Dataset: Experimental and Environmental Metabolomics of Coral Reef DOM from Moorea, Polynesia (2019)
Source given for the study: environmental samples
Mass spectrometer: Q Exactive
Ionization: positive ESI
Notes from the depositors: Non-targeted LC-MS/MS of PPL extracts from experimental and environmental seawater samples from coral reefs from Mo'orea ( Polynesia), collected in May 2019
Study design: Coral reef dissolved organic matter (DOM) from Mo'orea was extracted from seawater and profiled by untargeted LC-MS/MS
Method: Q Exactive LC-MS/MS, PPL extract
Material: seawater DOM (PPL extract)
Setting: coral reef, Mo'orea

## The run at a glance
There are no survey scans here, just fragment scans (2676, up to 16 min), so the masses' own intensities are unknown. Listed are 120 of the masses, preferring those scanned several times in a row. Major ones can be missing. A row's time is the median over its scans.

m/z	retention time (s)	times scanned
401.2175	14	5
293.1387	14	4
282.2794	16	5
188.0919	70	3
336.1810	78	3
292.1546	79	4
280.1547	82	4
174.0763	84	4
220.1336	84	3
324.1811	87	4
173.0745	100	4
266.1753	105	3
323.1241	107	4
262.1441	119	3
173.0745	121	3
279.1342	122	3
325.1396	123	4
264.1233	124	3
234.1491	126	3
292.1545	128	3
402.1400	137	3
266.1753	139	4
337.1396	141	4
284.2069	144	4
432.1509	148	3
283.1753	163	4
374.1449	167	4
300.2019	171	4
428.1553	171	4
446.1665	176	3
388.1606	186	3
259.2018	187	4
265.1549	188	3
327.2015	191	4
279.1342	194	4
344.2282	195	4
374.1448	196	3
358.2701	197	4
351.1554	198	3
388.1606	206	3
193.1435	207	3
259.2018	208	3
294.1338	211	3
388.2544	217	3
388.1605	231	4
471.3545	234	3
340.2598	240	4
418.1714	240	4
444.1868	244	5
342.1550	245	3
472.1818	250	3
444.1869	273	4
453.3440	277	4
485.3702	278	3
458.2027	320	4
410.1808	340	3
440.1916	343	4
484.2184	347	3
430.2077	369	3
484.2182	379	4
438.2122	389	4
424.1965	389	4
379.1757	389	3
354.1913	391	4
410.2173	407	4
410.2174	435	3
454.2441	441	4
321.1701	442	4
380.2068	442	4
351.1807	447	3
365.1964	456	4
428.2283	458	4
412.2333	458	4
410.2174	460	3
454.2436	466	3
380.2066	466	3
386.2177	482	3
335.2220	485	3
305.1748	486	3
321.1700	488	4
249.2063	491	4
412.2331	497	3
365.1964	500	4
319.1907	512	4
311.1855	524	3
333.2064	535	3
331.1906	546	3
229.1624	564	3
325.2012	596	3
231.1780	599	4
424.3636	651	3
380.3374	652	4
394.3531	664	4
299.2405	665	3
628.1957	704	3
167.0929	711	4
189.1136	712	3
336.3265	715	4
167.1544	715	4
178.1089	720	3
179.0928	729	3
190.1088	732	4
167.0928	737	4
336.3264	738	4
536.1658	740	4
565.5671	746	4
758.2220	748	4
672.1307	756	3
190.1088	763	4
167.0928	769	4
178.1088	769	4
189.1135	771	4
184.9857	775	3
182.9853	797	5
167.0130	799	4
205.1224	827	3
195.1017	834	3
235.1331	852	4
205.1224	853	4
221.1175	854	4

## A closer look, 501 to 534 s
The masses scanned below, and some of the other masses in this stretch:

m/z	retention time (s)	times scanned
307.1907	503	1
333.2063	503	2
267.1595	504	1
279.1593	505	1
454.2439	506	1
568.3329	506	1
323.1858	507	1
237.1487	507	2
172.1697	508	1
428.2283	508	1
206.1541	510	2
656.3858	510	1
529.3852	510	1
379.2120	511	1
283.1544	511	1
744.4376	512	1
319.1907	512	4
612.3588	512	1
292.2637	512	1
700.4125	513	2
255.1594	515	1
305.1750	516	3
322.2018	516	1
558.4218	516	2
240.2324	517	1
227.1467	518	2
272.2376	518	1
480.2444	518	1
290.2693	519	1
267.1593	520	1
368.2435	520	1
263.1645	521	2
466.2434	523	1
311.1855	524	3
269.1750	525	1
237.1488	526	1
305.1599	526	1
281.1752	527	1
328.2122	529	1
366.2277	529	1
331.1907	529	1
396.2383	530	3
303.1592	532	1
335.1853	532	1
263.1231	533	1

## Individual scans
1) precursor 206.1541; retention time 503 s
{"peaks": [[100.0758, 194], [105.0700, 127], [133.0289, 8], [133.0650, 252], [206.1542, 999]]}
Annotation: Composition C13H20NO+; not identified further.
Fragment ions: 100.0758 C5H10NO+ (loss of C8H10); 105.0700 C8H9+ (loss of C5H11NO); 133.0650 C9H9O+ (loss of C4H11N); 206.1542 precursor

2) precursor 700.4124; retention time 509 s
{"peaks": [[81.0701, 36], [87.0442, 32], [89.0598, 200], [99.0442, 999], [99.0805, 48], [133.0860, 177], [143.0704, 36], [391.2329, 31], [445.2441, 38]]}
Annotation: Likely formula C32H58O15 ([M+NH4]+, ion C32H62NO15+). Class: Carboxylic acids and derivatives.
Fragment ions: 89.0598 C4H9O2+; 99.0442 C5H7O2+; 99.0805 C6H11O+; 133.0860 C6H13O3+

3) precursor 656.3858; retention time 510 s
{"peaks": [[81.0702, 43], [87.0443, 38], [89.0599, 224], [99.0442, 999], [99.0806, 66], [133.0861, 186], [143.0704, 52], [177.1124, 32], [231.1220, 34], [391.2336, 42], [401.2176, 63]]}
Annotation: Likely formula C30H54O14 ([M+NH4]+, ion C30H58NO14+). Class: Carboxylic acids and derivatives.
Fragment ions: 81.0702 C6H9+; 89.0599 C4H9O2+; 99.0442 C5H7O2+; 99.0806 C6H11O+; 133.0861 C6H13O3+; 143.0704 C7H11O3+; 391.2336 C19H35O8+

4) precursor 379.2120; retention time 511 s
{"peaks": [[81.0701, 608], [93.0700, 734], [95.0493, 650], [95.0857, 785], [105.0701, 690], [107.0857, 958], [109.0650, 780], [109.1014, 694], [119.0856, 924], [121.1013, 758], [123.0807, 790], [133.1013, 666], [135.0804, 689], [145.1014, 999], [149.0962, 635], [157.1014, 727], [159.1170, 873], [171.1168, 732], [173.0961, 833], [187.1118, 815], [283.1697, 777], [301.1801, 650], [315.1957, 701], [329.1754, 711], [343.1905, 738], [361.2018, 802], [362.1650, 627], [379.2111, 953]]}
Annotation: Likely formula C21H30O6 ([M+H]+, ion C21H31O6+).
Fragment ions: 81.0701 C6H9+; 93.0700 C7H9+; 95.0493 C6H7O+; 95.0857 C7H11+; 105.0701 C8H9+; 107.0857 C8H11+; 109.0650 C7H9O+; 109.1014 C8H13+; 119.0856 C9H11+; 121.1013 C9H13+; 123.0807 C8H11O+; 133.1013 C10H13+; 135.0804 C9H11O+; 145.1014 C11H13+; 149.0962 C10H13O+; 157.1014 C12H13+; 159.1170 C12H15+; 171.1168 C13H15+; 173.0961 C12H13O+; 187.1118 C13H15O+ (loss of C8H16O5); 283.1697 C19H23O2+; 301.1801 C19H25O3+ (loss of C2H6O3); 315.1957 C20H27O3+ (loss of CH2O2 + H2O); 329.1754 C20H25O4+; 343.1905 C21H27O4+ (loss of 2 H2O); 361.2018 C21H29O5+ (loss of H2O); 379.2111 precursor

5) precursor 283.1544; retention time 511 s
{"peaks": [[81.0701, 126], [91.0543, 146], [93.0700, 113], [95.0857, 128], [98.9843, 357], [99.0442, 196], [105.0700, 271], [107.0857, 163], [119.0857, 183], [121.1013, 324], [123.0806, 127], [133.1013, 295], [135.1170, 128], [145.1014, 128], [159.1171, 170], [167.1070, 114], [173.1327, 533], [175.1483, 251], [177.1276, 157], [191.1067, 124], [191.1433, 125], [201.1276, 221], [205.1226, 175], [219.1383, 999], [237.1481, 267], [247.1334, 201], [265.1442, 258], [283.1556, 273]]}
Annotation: Likely formula C15H22O5 ([M+H]+, ion C15H23O5+).
Fragment ions: 81.0701 C6H9+; 91.0543 C7H7+ (loss of C8H16O5); 93.0700 C7H9+ (loss of C8H14O5); 95.0857 C7H11+ (loss of C8H12O5); 99.0442 C5H7O2+ (loss of C10H16O3); 105.0700 C8H9+ (loss of C7H14O5); 107.0857 C8H11+ (loss of C7H12O5); 119.0857 C9H11+ (loss of C6H12O5); 121.1013 C9H13+ (loss of C6H10O5); 123.0806 C8H11O+ (loss of C7H12O4); 133.1013 C10H13+ (loss of C5H10O5); 135.1170 C10H15+ (loss of C5H8O5); 145.1014 C11H13+ (loss of C4H10O5); 159.1171 C12H15+ (loss of C3H8O5); 167.1070 C10H15O2+ (loss of C5H8O3); 173.1327 C13H17+ (loss of C2H6O5); 175.1483 C13H19+ (loss of C2H4O5); 177.1276 C12H17O+ (loss of C3H6O4); 191.1067 C12H15O2+ (loss of C3H8O3); 191.1433 C13H19O+ (loss of C2H4O4); 201.1276 C14H17O+; 205.1226 C13H17O2+ (loss of C2H6O3); 219.1383 C14H19O2+ (loss of CH2O2 + H2O); 237.1481 C14H21O3+ (loss of CH2O2); 247.1334 C15H19O3+ (loss of 2 H2O); 265.1442 C15H21O4+ (loss of H2O); 283.1556 precursor

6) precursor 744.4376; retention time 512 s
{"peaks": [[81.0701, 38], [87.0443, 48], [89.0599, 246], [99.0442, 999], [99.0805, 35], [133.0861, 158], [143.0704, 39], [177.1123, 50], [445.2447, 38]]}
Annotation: Likely formula C34H62O16 ([M+NH4]+, ion C34H66NO16+).
Fragment ions: 87.0443 C4H7O2+; 89.0599 C4H9O2+; 99.0442 C5H7O2+; 133.0861 C6H13O3+; 177.1123 C8H17O4+

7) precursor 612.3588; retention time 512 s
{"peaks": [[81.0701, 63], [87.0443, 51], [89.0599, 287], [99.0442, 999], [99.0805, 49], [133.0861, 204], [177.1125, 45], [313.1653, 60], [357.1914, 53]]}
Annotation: Likely formula C28H50O13 ([M+NH4]+, ion C28H54NO13+). Class: Carboxylic acids and derivatives.
Fragment ions: 81.0701 C6H9+; 87.0443 C4H7O2+; 89.0599 C4H9O2+; 99.0442 C5H7O2+; 99.0805 C6H11O+; 133.0861 C6H13O3+; 177.1125 C8H17O4+; 313.1653 C16H25O6+

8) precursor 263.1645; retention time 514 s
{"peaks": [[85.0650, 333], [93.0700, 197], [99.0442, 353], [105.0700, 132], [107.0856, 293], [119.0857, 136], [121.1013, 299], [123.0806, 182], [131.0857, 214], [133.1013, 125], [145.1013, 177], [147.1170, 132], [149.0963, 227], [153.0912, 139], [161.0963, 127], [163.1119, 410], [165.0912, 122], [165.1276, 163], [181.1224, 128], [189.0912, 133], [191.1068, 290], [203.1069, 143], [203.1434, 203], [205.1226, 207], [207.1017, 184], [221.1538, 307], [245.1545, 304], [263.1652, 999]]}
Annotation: Composition C16H23O3+; not identified further.
Fragment ions: 85.0650 C5H9O+ (loss of C11H14O2); 93.0700 C7H9+ (loss of C9H14O3); 99.0442 C5H7O2+ (loss of C11H16O); 105.0700 C8H9+ (loss of C8H14O3); 107.0856 C8H11+ (loss of C8H12O3); 119.0857 C9H11+ (loss of C7H12O3); 121.1013 C9H13+ (loss of C7H10O3); 123.0806 C8H11O+ (loss of C8H12O2); 131.0857 C10H11+ (loss of C6H12O3); 133.1013 C10H13+ (loss of C6H10O3); 145.1013 C11H13+ (loss of C5H10O3); 147.1170 C11H15+ (loss of C5H8O3); 149.0963 C10H13O+ (loss of C6H10O2); 153.0912 C9H13O2+ (loss of C7H10O); 161.0963 C11H13O+ (loss of C5H10O2); 163.1119 C11H15O+ (loss of C5H8O2); 165.0912 C10H13O2+ (loss of C6H10O); 165.1276 C11H17O+ (loss of C5H6O2); 181.1224 C11H17O2+ (loss of C5H6O); 189.0912 C12H13O2+ (loss of C4H10O); 191.1068 C12H15O2+ (loss of C4H8O); 203.1069 C13H15O2+ (loss of C3H8O); 203.1434 C14H19O+ (loss of C2H4O2); 205.1226 C13H17O2+ (loss of C3H6O); 207.1017 C12H15O3+ (loss of C4H8); 221.1538 C14H21O2+ (loss of C2H2O); 245.1545 C16H21O2+ (loss of H2O); 263.1652 precursor

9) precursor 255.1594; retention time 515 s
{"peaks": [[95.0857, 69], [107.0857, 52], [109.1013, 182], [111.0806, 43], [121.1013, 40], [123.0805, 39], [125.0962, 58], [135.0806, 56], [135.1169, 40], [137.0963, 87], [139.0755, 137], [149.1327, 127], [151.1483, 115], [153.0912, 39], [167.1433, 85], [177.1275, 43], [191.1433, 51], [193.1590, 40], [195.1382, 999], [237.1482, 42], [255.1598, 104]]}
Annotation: Composition C14H23O4+; not identified further.
Fragment ions: 95.0857 C7H11+ (loss of C7H12O4); 107.0857 C8H11+ (loss of C6H12O4); 109.1013 C8H13+ (loss of C6H10O4); 111.0806 C7H11O+ (loss of C7H12O3); 125.0962 C8H13O+ (loss of C6H10O3); 135.0806 C9H11O+ (loss of C5H12O3); 137.0963 C9H13O+ (loss of C5H10O3); 139.0755 C8H11O2+ (loss of C6H12O2); 149.1327 C11H17+ (loss of C3H6O4); 151.1483 C11H19+ (loss of C3H4O4); 167.1433 C11H19O+ (loss of C3H4O3); 177.1275 C12H17O+ (loss of C2H6O3); 191.1433 C13H19O+ (loss of CH2O2 + H2O); 193.1590 C13H21O+ (loss of CH2O3); 195.1382 C12H19O2+ (loss of C2H4O2); 237.1482 C14H21O3+ (loss of H2O); 255.1598 precursor

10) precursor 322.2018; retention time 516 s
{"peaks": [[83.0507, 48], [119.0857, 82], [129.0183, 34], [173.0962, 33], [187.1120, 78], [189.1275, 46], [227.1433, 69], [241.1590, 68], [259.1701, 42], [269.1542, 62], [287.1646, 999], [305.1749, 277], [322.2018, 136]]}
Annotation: Level 3: related to the [M+NH4]+ ion of Psilostachyin B, C=C1C(=O)OC2C1CCC(C)=C1CCC(=O)OC12C, with +C3H6 (+42.0470 Da). Likely C18H24O4, observed as [M+NH4]+. The link is tentative.
Fragment ions: 119.0857 C9H11+; 187.1120 C13H15O+ (loss of C5H13NO3); 189.1275 C13H17O+ (loss of C5H11NO3); 227.1433 C16H19O+; 241.1590 C17H21O+; 259.1701 C17H23O2+ (loss of CH5NO2); 269.1542 C18H21O2+ (loss of 2 H2O + NH3); 287.1646 C18H23O3+ (loss of H2O + NH3); 305.1749 C18H25O4+ (loss of NH3); 322.2018 precursor

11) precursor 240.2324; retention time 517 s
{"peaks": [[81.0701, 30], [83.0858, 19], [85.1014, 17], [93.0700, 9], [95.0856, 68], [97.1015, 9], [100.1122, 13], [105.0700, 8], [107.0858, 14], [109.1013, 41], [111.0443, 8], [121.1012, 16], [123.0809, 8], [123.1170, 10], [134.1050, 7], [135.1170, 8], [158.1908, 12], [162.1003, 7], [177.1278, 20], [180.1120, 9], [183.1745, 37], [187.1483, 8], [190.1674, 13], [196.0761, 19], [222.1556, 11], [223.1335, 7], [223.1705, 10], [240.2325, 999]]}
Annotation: Composition C15H30NO+; not identified further.
Fragment ions: 81.0701 C6H9+ (loss of C9H21NO); 83.0858 C6H11+ (loss of C9H19NO); 85.1014 C6H13+ (loss of C9H17NO); 93.0700 C7H9+; 95.0856 C7H11+ (loss of C8H19NO); 97.1015 C7H13+ (loss of C8H17NO); 100.1122 C6H14N+ (loss of C9H16O); 105.0700 C8H9+; 107.0858 C8H11+; 109.1013 C8H13+ (loss of C7H17NO); 121.1012 C9H13+; 123.0809 C8H11O+; 123.1170 C9H15+ (loss of C6H15NO); 158.1908 C10H24N+ (loss of C5H6O); 183.1745 C12H23O+ (loss of C3H7N); 240.2325 precursor

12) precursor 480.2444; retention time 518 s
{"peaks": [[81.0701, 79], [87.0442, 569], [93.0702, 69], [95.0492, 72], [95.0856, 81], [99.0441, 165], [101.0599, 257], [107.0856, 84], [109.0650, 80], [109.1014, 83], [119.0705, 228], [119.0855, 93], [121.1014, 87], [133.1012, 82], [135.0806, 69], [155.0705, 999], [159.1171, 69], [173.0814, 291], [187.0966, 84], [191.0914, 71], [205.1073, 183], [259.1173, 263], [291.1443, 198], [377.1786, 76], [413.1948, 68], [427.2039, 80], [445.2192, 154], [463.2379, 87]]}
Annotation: Likely formula C21H34O11 ([M+NH4]+, ion C21H38NO11+).
Fragment ions: 81.0701 C6H9+; 87.0442 C4H7O2+; 93.0702 C7H9+; 95.0492 C6H7O+; 95.0856 C7H11+; 99.0441 C5H7O2+; 101.0599 C5H9O2+; 107.0856 C8H11+; 109.0650 C7H9O+; 109.1014 C8H13+; 119.0705 C5H11O3+; 119.0855 C9H11+; 121.1014 C9H13+; 133.1012 C10H13+; 135.0806 C9H11O+; 155.0705 C8H11O3+; 159.1171 C12H15+; 173.0814 C8H13O4+; 187.0966 C9H15O4+; 191.0914 C8H15O5+; 205.1073 C9H17O5+; 259.1173 C12H19O6+; 291.1443 C13H23O7+ (loss of C8H15NO4)

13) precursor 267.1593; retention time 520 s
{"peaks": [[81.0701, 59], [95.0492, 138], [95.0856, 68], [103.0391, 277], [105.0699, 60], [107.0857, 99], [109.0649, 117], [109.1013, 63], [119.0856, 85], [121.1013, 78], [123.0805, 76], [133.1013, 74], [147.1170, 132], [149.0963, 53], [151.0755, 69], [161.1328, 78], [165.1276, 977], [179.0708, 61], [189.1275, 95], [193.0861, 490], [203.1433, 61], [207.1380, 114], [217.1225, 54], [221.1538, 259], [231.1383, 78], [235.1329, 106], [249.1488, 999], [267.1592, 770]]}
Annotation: Composition C15H23O4+; not identified further.
Fragment ions: 81.0701 C6H9+ (loss of C9H14O4); 95.0492 C6H7O+ (loss of C9H16O3); 95.0856 C7H11+ (loss of C8H12O4); 103.0391 C4H7O3+ (loss of C11H16O); 105.0699 C8H9+ (loss of C7H14O4); 107.0857 C8H11+ (loss of C7H12O4); 109.0649 C7H9O+ (loss of C8H14O3); 109.1013 C8H13+ (loss of C7H10O4); 119.0856 C9H11+ (loss of C6H12O4); 121.1013 C9H13+ (loss of C6H10O4); 123.0805 C8H11O+ (loss of C7H12O3); 133.1013 C10H13+ (loss of C5H10O4); 147.1170 C11H15+ (loss of C4H8O4); 149.0963 C10H13O+ (loss of C5H10O3); 151.0755 C9H11O2+ (loss of C6H12O2); 161.1328 C12H17+ (loss of C3H6O4); 165.1276 C11H17O+ (loss of C4H6O3); 179.0708 C10H11O3+ (loss of C5H12O); 189.1275 C13H17O+ (loss of C2H6O3); 193.0861 C11H13O3+ (loss of C4H10O); 203.1433 C14H19O+ (loss of CH2O2 + H2O); 207.1380 C13H19O2+ (loss of C2H4O2); 217.1225 C14H17O2+; 221.1538 C14H21O2+ (loss of CH2O2); 231.1383 C15H19O2+ (loss of 2 H2O); 235.1329 C14H19O3+ (loss of CH4O); 249.1488 C15H21O3+ (loss of H2O); 267.1592 precursor

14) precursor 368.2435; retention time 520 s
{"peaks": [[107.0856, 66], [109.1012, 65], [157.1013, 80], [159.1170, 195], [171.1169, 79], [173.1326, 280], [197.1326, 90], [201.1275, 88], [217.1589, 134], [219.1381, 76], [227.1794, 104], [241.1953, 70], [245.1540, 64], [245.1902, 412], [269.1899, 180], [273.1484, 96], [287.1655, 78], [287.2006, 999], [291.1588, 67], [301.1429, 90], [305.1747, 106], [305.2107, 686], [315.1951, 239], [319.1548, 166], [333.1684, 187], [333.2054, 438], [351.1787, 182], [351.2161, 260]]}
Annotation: Likely formula C20H30O5 ([M+NH4]+, ion C20H34NO5+).
Fragment ions: 107.0856 C8H11+; 109.1012 C8H13+; 157.1013 C12H13+; 159.1170 C12H15+; 171.1169 C13H15+; 173.1326 C13H17+ (loss of C7H17NO5); 197.1326 C15H17+; 201.1275 C14H17O+; 217.1589 C15H21O+ (loss of C5H13NO4); 219.1381 C14H19O2+ (loss of C6H15NO3); 227.1794 C17H23+; 241.1953 C18H25+; 245.1902 C17H25O+ (loss of C3H9NO4); 269.1899 C19H25O+; 273.1484 C17H21O3+; 287.1655 C18H23O3+; 287.2006 C19H27O2+; 291.1588 C17H23O4+; 305.1747 C18H25O4+; 305.2107 C19H29O3+ (loss of CH5NO2); 315.1951 C20H27O3+ (loss of 2 H2O + NH3); 333.2054 C20H29O4+ (loss of H2O + NH3); 351.2161 C20H31O5+ (loss of NH3)

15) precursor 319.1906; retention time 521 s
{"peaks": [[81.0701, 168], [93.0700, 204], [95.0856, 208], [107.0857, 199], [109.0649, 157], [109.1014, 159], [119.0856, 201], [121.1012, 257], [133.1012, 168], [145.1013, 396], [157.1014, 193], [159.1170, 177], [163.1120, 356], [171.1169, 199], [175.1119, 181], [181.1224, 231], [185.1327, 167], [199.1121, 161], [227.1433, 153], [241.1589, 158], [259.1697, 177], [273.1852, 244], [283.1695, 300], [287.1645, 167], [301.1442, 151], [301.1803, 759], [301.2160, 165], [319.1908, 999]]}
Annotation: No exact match. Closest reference: parthenolide, C=C1C(=O)OC2C1CCC(C)=CCCC1(C)OC21 ([M+H]+ 249.1485), shifted by +70.0419 (+C4H6O). Likely C19H26O4, observed as [M+H]+. Treat the relationship as a lead only.
Fragment ions: 81.0701 C6H9+; 93.0700 C7H9+; 95.0856 C7H11+; 107.0857 C8H11+; 109.0649 C7H9O+; 109.1014 C8H13+; 119.0856 C9H11+; 121.1012 C9H13+ (loss of C10H14O4); 133.1012 C10H13+ (loss of C9H14O4); 145.1013 C11H13+ (loss of C8H14O4); 157.1014 C12H13+ (loss of C7H14O4); 159.1170 C12H15+ (loss of C7H12O4); 163.1120 C11H15O+ (loss of C8H12O3); 171.1169 C13H15+ (loss of C6H12O4); 175.1119 C12H15O+ (loss of C7H12O3); 185.1327 C14H17+ (loss of C5H10O4); 199.1121 C14H15O+ (loss of C5H12O3); 227.1433 C16H19O+ (loss of C3H8O3); 241.1589 C17H21O+ (loss of C2H6O3); 259.1697 C17H23O2+ (loss of C2H4O2); 273.1852 C18H25O2+ (loss of CH2O2); 283.1695 C19H23O2+ (loss of 2 H2O); 301.1803 C19H25O3+ (loss of H2O); 319.1908 precursor

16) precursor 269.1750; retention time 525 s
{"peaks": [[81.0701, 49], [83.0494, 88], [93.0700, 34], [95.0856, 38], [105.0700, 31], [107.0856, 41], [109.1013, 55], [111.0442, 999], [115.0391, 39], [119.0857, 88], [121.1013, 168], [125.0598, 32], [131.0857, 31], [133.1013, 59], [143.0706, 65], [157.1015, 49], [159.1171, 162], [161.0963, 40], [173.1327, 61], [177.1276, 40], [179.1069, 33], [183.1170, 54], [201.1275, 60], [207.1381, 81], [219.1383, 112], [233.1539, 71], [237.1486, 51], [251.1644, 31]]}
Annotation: Likely formula C15H24O4 ([M+H]+, ion C15H25O4+).
Fragment ions: 81.0701 C6H9+ (loss of C9H16O4); 83.0494 C5H7O+ (loss of C10H18O3); 107.0856 C8H11+ (loss of C7H14O4); 109.1013 C8H13+ (loss of C7H12O4); 111.0442 C6H7O2+ (loss of C9H18O2); 119.0857 C9H11+ (loss of C6H14O4); 121.1013 C9H13+ (loss of C6H12O4); 133.1013 C10H13+ (loss of C5H12O4); 143.0706 C7H11O3+ (loss of C8H14O); 157.1015 C12H13+; 159.1171 C12H15+; 173.1327 C13H17+; 177.1276 C12H17O+ (loss of C3H8O3); 183.1170 C14H15+; 201.1275 C14H17O+; 207.1381 C13H19O2+ (loss of C2H6O2); 219.1383 C14H19O2+; 233.1539 C15H21O2+ (loss of 2 H2O); 237.1486 C14H21O3+ (loss of CH4O)

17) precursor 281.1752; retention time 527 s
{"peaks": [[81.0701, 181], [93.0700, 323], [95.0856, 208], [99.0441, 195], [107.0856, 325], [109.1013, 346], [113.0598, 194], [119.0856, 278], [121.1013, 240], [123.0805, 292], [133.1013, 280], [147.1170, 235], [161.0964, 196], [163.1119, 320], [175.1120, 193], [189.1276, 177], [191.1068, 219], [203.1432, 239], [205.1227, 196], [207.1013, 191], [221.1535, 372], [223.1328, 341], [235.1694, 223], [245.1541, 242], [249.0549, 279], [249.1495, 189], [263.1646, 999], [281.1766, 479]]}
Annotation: Likely formula C16H24O4 ([M+H]+, ion C16H25O4+).
Fragment ions: 81.0701 C6H9+; 93.0700 C7H9+ (loss of C9H16O4); 95.0856 C7H11+ (loss of C9H14O4); 99.0441 C5H7O2+ (loss of C11H18O2); 107.0856 C8H11+ (loss of C8H14O4); 109.1013 C8H13+ (loss of C8H12O4); 113.0598 C6H9O2+ (loss of C10H16O2); 119.0856 C9H11+ (loss of C7H14O4); 121.1013 C9H13+ (loss of C7H12O4); 123.0805 C8H11O+ (loss of C8H14O3); 133.1013 C10H13+ (loss of C6H12O4); 147.1170 C11H15+ (loss of C5H10O4); 161.0964 C11H13O+ (loss of C5H12O3); 163.1119 C11H15O+ (loss of C5H10O3); 175.1120 C12H15O+ (loss of C4H10O3); 189.1276 C13H17O+ (loss of C3H8O3); 191.1068 C12H15O2+ (loss of C4H10O2); 203.1432 C14H19O+ (loss of C2H6O3); 205.1227 C13H17O2+ (loss of C3H8O2); 207.1013 C12H15O3+ (loss of C4H10O); 221.1535 C14H21O2+ (loss of C2H4O2); 223.1328 C13H19O3+ (loss of C3H6O); 235.1694 C15H23O2+ (loss of CH2O2); 245.1541 C16H21O2+ (loss of 2 H2O); 249.1495 C15H21O3+ (loss of CH4O); 263.1646 C16H23O3+ (loss of H2O); 281.1766 precursor

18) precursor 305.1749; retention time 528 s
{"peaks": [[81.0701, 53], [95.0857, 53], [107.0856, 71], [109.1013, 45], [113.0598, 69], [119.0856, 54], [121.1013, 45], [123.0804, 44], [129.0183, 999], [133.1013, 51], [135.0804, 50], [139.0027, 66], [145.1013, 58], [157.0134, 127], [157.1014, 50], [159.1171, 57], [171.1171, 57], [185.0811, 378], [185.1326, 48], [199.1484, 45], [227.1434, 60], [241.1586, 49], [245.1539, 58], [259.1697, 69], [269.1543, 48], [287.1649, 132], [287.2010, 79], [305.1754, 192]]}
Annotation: This mass peaks at the same time as that of scan 10, and together they fit one molecule, C18H24O4, as [M+NH4]+ there and [M+H]+ here. The ion is then C18H25O4+.
Fragment ions: 81.0701 C6H9+; 95.0857 C7H11+; 107.0856 C8H11+ (loss of C10H14O4); 109.1013 C8H13+ (loss of C10H12O4); 113.0598 C6H9O2+ (loss of C12H16O2); 119.0856 C9H11+ (loss of C9H14O4); 121.1013 C9H13+ (loss of C9H12O4); 123.0804 C8H11O+ (loss of C10H14O3); 129.0183 C5H5O4+ (loss of C13H20); 133.1013 C10H13+ (loss of C8H12O4); 135.0804 C9H11O+ (loss of C9H14O3); 145.1013 C11H13+ (loss of C7H12O4); 157.1014 C12H13+ (loss of C6H12O4); 159.1171 C12H15+ (loss of C6H10O4); 171.1171 C13H15+ (loss of C5H10O4); 185.0811 C9H13O4+ (loss of C9H12); 185.1326 C14H17+ (loss of C4H8O4); 199.1484 C15H19+ (loss of C3H6O4); 227.1434 C16H19O+ (loss of C2H6O3); 241.1586 C17H21O+ (loss of CH2O2 + H2O); 245.1539 C16H21O2+ (loss of C2H4O2); 259.1697 C17H23O2+ (loss of CH2O2); 269.1543 C18H21O2+ (loss of 2 H2O); 287.1649 C18H23O3+ (loss of H2O); 305.1754 precursor

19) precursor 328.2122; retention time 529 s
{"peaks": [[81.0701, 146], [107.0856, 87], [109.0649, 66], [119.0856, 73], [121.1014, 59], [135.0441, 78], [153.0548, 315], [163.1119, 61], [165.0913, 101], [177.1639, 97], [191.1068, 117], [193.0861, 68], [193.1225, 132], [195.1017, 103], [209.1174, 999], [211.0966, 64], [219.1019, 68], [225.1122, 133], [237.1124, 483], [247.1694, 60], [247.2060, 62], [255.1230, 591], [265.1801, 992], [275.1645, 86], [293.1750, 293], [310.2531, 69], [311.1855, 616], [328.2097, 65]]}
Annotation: Likely formula C17H26O5 ([M+NH4]+, ion C17H30NO5+).
Fragment ions: 81.0701 C6H9+; 107.0856 C8H11+; 109.0649 C7H9O+; 119.0856 C9H11+; 121.1014 C9H13+; 135.0441 C8H7O2+; 153.0548 C8H9O3+ (loss of C9H21NO2); 163.1119 C11H15O+ (loss of C6H15NO4); 165.0913 C10H13O2+ (loss of C7H17NO3); 177.1639 C13H21+ (loss of C4H9NO5); 193.1225 C12H17O2+ (loss of C5H13NO3); 195.1017 C11H15O3+ (loss of C6H15NO2); 209.1174 C12H17O3+ (loss of C5H13NO2); 211.0966 C11H15O4+ (loss of C6H15NO); 225.1122 C12H17O4+ (loss of C5H13NO); 247.1694 C16H23O2+; 255.1230 C13H19O5+ (loss of C4H11N); 265.1801 C16H25O3+ (loss of CH5NO2); 275.1645 C17H23O3+ (loss of 2 H2O + NH3); 293.1750 C17H25O4+ (loss of H2O + NH3); 311.1855 C17H27O5+ (loss of NH3); 328.2097 precursor

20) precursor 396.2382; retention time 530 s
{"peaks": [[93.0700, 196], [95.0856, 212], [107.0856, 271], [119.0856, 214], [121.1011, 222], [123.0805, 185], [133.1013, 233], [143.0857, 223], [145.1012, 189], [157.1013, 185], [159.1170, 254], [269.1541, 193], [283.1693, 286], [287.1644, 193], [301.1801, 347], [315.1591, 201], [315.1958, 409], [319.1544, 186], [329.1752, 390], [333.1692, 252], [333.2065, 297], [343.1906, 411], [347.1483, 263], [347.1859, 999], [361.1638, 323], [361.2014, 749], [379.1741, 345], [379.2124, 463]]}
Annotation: Likely formula C21H30O6 ([M+NH4]+, ion C21H34NO6+).
Fragment ions: 93.0700 C7H9+; 95.0856 C7H11+; 107.0856 C8H11+; 119.0856 C9H11+; 121.1011 C9H13+; 123.0805 C8H11O+; 133.1013 C10H13+; 143.0857 C11H11+; 145.1012 C11H13+; 157.1013 C12H13+; 159.1170 C12H15+; 269.1541 C18H21O2+; 283.1693 C19H23O2+; 287.1644 C18H23O3+; 301.1801 C19H25O3+; 315.1591 C19H23O4+; 315.1958 C20H27O3+; 319.1544 C18H23O5+; 329.1752 C20H25O4+; 333.1692 C19H25O5+; 333.2065 C20H29O4+ (loss of CH5NO2); 343.1906 C21H27O4+ (loss of 2 H2O + NH3); 347.1859 C20H27O5+; 361.2014 C21H29O5+ (loss of H2O + NH3); 379.2124 C21H31O6+ (loss of NH3)

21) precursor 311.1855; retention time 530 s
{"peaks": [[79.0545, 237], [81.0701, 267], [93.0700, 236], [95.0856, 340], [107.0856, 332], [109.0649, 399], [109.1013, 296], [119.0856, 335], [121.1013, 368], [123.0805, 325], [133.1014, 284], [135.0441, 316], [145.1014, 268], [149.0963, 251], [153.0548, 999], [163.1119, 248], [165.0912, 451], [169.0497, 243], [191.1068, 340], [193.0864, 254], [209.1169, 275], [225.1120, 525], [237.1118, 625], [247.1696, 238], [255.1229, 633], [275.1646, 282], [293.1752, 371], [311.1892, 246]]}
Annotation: Elutes with scan 19, and together they fit one molecule, C17H26O5, as [M+NH4]+ there and [M+H]+ here. The ion is then C17H27O5+.
Fragment ions: 79.0545 C6H7+; 81.0701 C6H9+; 93.0700 C7H9+; 95.0856 C7H11+; 107.0856 C8H11+; 109.0649 C7H9O+; 109.1013 C8H13+; 119.0856 C9H11+ (loss of C8H16O5); 121.1013 C9H13+ (loss of C8H14O5); 123.0805 C8H11O+ (loss of C9H16O4); 133.1014 C10H13+ (loss of C7H14O5); 135.0441 C8H7O2+ (loss of C9H20O3); 145.1014 C11H13+ (loss of C6H14O5); 149.0963 C10H13O+ (loss of C7H14O4); 153.0548 C8H9O3+ (loss of C9H18O2); 163.1119 C11H15O+ (loss of C6H12O4); 165.0912 C10H13O2+ (loss of C7H14O3); 169.0497 C8H9O4+ (loss of C9H18O); 191.1068 C12H15O2+ (loss of C5H12O3); 193.0864 C11H13O3+ (loss of C6H14O2); 209.1169 C12H17O3+ (loss of C5H10O2); 225.1120 C12H17O4+ (loss of C5H10O); 237.1118 C13H17O4+ (loss of C4H10O); 247.1696 C16H23O2+ (loss of CH2O2 + H2O); 255.1229 C13H19O5+ (loss of C4H8); 275.1646 C17H23O3+ (loss of 2 H2O); 293.1752 C17H25O4+ (loss of H2O); 311.1892 precursor

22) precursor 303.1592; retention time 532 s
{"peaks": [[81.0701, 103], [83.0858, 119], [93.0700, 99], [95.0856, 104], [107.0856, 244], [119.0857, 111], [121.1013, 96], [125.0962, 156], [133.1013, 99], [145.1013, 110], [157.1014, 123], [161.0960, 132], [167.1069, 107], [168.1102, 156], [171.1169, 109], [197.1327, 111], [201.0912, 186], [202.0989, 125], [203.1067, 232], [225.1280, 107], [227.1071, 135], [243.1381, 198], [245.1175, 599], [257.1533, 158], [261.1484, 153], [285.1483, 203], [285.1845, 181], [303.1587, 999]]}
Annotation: Composition C18H23O4+; not identified further.
Fragment ions: 81.0701 C6H9+; 83.0858 C6H11+; 93.0700 C7H9+; 95.0856 C7H11+; 107.0856 C8H11+ (loss of C10H12O4); 119.0857 C9H11+ (loss of C9H12O4); 121.1013 C9H13+ (loss of C9H10O4); 125.0962 C8H13O+ (loss of C10H10O3); 133.1013 C10H13+ (loss of C8H10O4); 145.1013 C11H13+ (loss of C7H10O4); 157.1014 C12H13+ (loss of C6H10O4); 161.0960 C11H13O+ (loss of C7H10O3); 167.1069 C10H15O2+ (loss of C8H8O2); 171.1169 C13H15+ (loss of C5H8O4); 197.1327 C15H17+ (loss of C3H6O4); 201.0912 C13H13O2+ (loss of C5H10O2); 202.0989 C13H14O2+•; 203.1067 C13H15O2+ (loss of C5H8O2); 225.1280 C16H17O+ (loss of C2H6O3); 227.1071 C15H15O2+ (loss of C3H8O2); 243.1381 C16H19O2+ (loss of C2H4O2); 245.1175 C15H17O3+ (loss of C3H6O); 257.1533 C17H21O2+ (loss of CH2O2); 261.1484 C16H21O3+ (loss of C2H2O); 285.1483 C18H21O3+ (loss of H2O); 303.1587 precursor

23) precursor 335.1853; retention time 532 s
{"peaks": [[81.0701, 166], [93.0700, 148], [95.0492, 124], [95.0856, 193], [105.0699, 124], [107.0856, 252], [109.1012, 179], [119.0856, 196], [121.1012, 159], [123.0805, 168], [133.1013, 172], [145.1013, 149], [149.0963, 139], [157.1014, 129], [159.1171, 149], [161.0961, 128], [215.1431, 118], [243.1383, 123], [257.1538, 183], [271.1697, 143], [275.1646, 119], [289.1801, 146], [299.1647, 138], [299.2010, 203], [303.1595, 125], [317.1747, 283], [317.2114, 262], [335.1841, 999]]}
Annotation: Composition C19H27O5+; not identified further.
Fragment ions: 81.0701 C6H9+; 93.0700 C7H9+; 95.0492 C6H7O+; 95.0856 C7H11+; 105.0699 C8H9+; 107.0856 C8H11+; 109.1012 C8H13+; 119.0856 C9H11+; 121.1012 C9H13+; 123.0805 C8H11O+; 133.1013 C10H13+; 145.1013 C11H13+ (loss of C8H14O5); 149.0963 C10H13O+ (loss of C9H14O4); 157.1014 C12H13+ (loss of C7H14O5); 159.1171 C12H15+ (loss of C7H12O5); 161.0961 C11H13O+ (loss of C8H14O4); 215.1431 C15H19O+ (loss of C4H8O4); 243.1383 C16H19O2+ (loss of C3H8O3); 257.1538 C17H21O2+ (loss of C2H6O3); 271.1697 C18H23O2+ (loss of CH2O2 + H2O); 275.1646 C17H23O3+ (loss of C2H4O2); 289.1801 C18H25O3+ (loss of CH2O2); 299.1647 C19H23O3+ (loss of 2 H2O); 303.1595 C18H23O4+ (loss of CH4O); 317.1747 C19H25O4+ (loss of H2O); 335.1841 precursor

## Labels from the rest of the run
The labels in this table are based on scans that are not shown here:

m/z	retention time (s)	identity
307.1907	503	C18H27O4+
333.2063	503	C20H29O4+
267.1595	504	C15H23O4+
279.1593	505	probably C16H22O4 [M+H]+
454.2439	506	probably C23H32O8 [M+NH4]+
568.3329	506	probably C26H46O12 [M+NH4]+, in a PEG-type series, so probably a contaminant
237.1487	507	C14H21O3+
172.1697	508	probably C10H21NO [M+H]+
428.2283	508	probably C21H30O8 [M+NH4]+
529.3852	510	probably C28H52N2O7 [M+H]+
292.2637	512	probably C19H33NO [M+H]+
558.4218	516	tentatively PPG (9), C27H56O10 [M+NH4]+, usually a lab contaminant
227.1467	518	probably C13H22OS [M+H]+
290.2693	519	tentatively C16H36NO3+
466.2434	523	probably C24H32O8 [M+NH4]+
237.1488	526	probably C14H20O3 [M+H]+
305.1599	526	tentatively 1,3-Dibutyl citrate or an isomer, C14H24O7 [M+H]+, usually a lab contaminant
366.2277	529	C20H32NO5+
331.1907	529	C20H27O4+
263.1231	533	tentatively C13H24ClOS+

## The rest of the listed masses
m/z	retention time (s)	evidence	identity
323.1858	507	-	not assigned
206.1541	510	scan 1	C13H20NO+
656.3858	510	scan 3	probably C30H54O14 [M+NH4]+, in a PEG-type series, so probably a contaminant
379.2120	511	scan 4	probably C21H30O6 [M+H]+
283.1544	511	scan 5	probably C15H22O5 [M+H]+
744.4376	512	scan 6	probably C34H62O16 [M+NH4]+, in a PEG-type series, so probably a contaminant
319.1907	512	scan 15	probably C19H26O4 [M+H]+
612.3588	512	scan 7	probably C28H50O13 [M+NH4]+, in a PEG-type series, so probably a contaminant
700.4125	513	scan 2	probably C32H58O15 [M+NH4]+, in a PEG-type series, so probably a contaminant
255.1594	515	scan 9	C14H23O4+
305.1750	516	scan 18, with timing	probably [M+H]+ of the molecule that gives 322.2018 (C18H24O4)
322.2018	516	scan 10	probably C18H24O4 [M+NH4]+
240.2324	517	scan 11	C15H30NO+
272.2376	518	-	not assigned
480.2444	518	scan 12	probably C21H34O11 [M+NH4]+
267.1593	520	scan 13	C15H23O4+
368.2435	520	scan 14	probably C20H30O5 [M+NH4]+
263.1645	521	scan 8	C16H23O3+
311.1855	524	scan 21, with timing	probably [M+H]+ of the molecule that gives 328.2122 (C17H26O5)
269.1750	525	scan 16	probably C15H24O4 [M+H]+
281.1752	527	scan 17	probably C16H24O4 [M+H]+
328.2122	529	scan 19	probably C17H26O5 [M+NH4]+
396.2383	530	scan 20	probably C21H30O6 [M+NH4]+
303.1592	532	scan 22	C18H23O4+
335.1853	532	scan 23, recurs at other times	C19H27O5+ (perhaps background, or a peak's tail)

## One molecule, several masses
- At 516 s, 2 masses probably come from one molecule, C18H24O4: 322.2018 [M+NH4]+ and 305.1750 [M+H]+.
- At 529 s, 2 masses probably come from one molecule, C17H26O5: 328.2122 [M+NH4]+ and 311.1855 [M+H]+.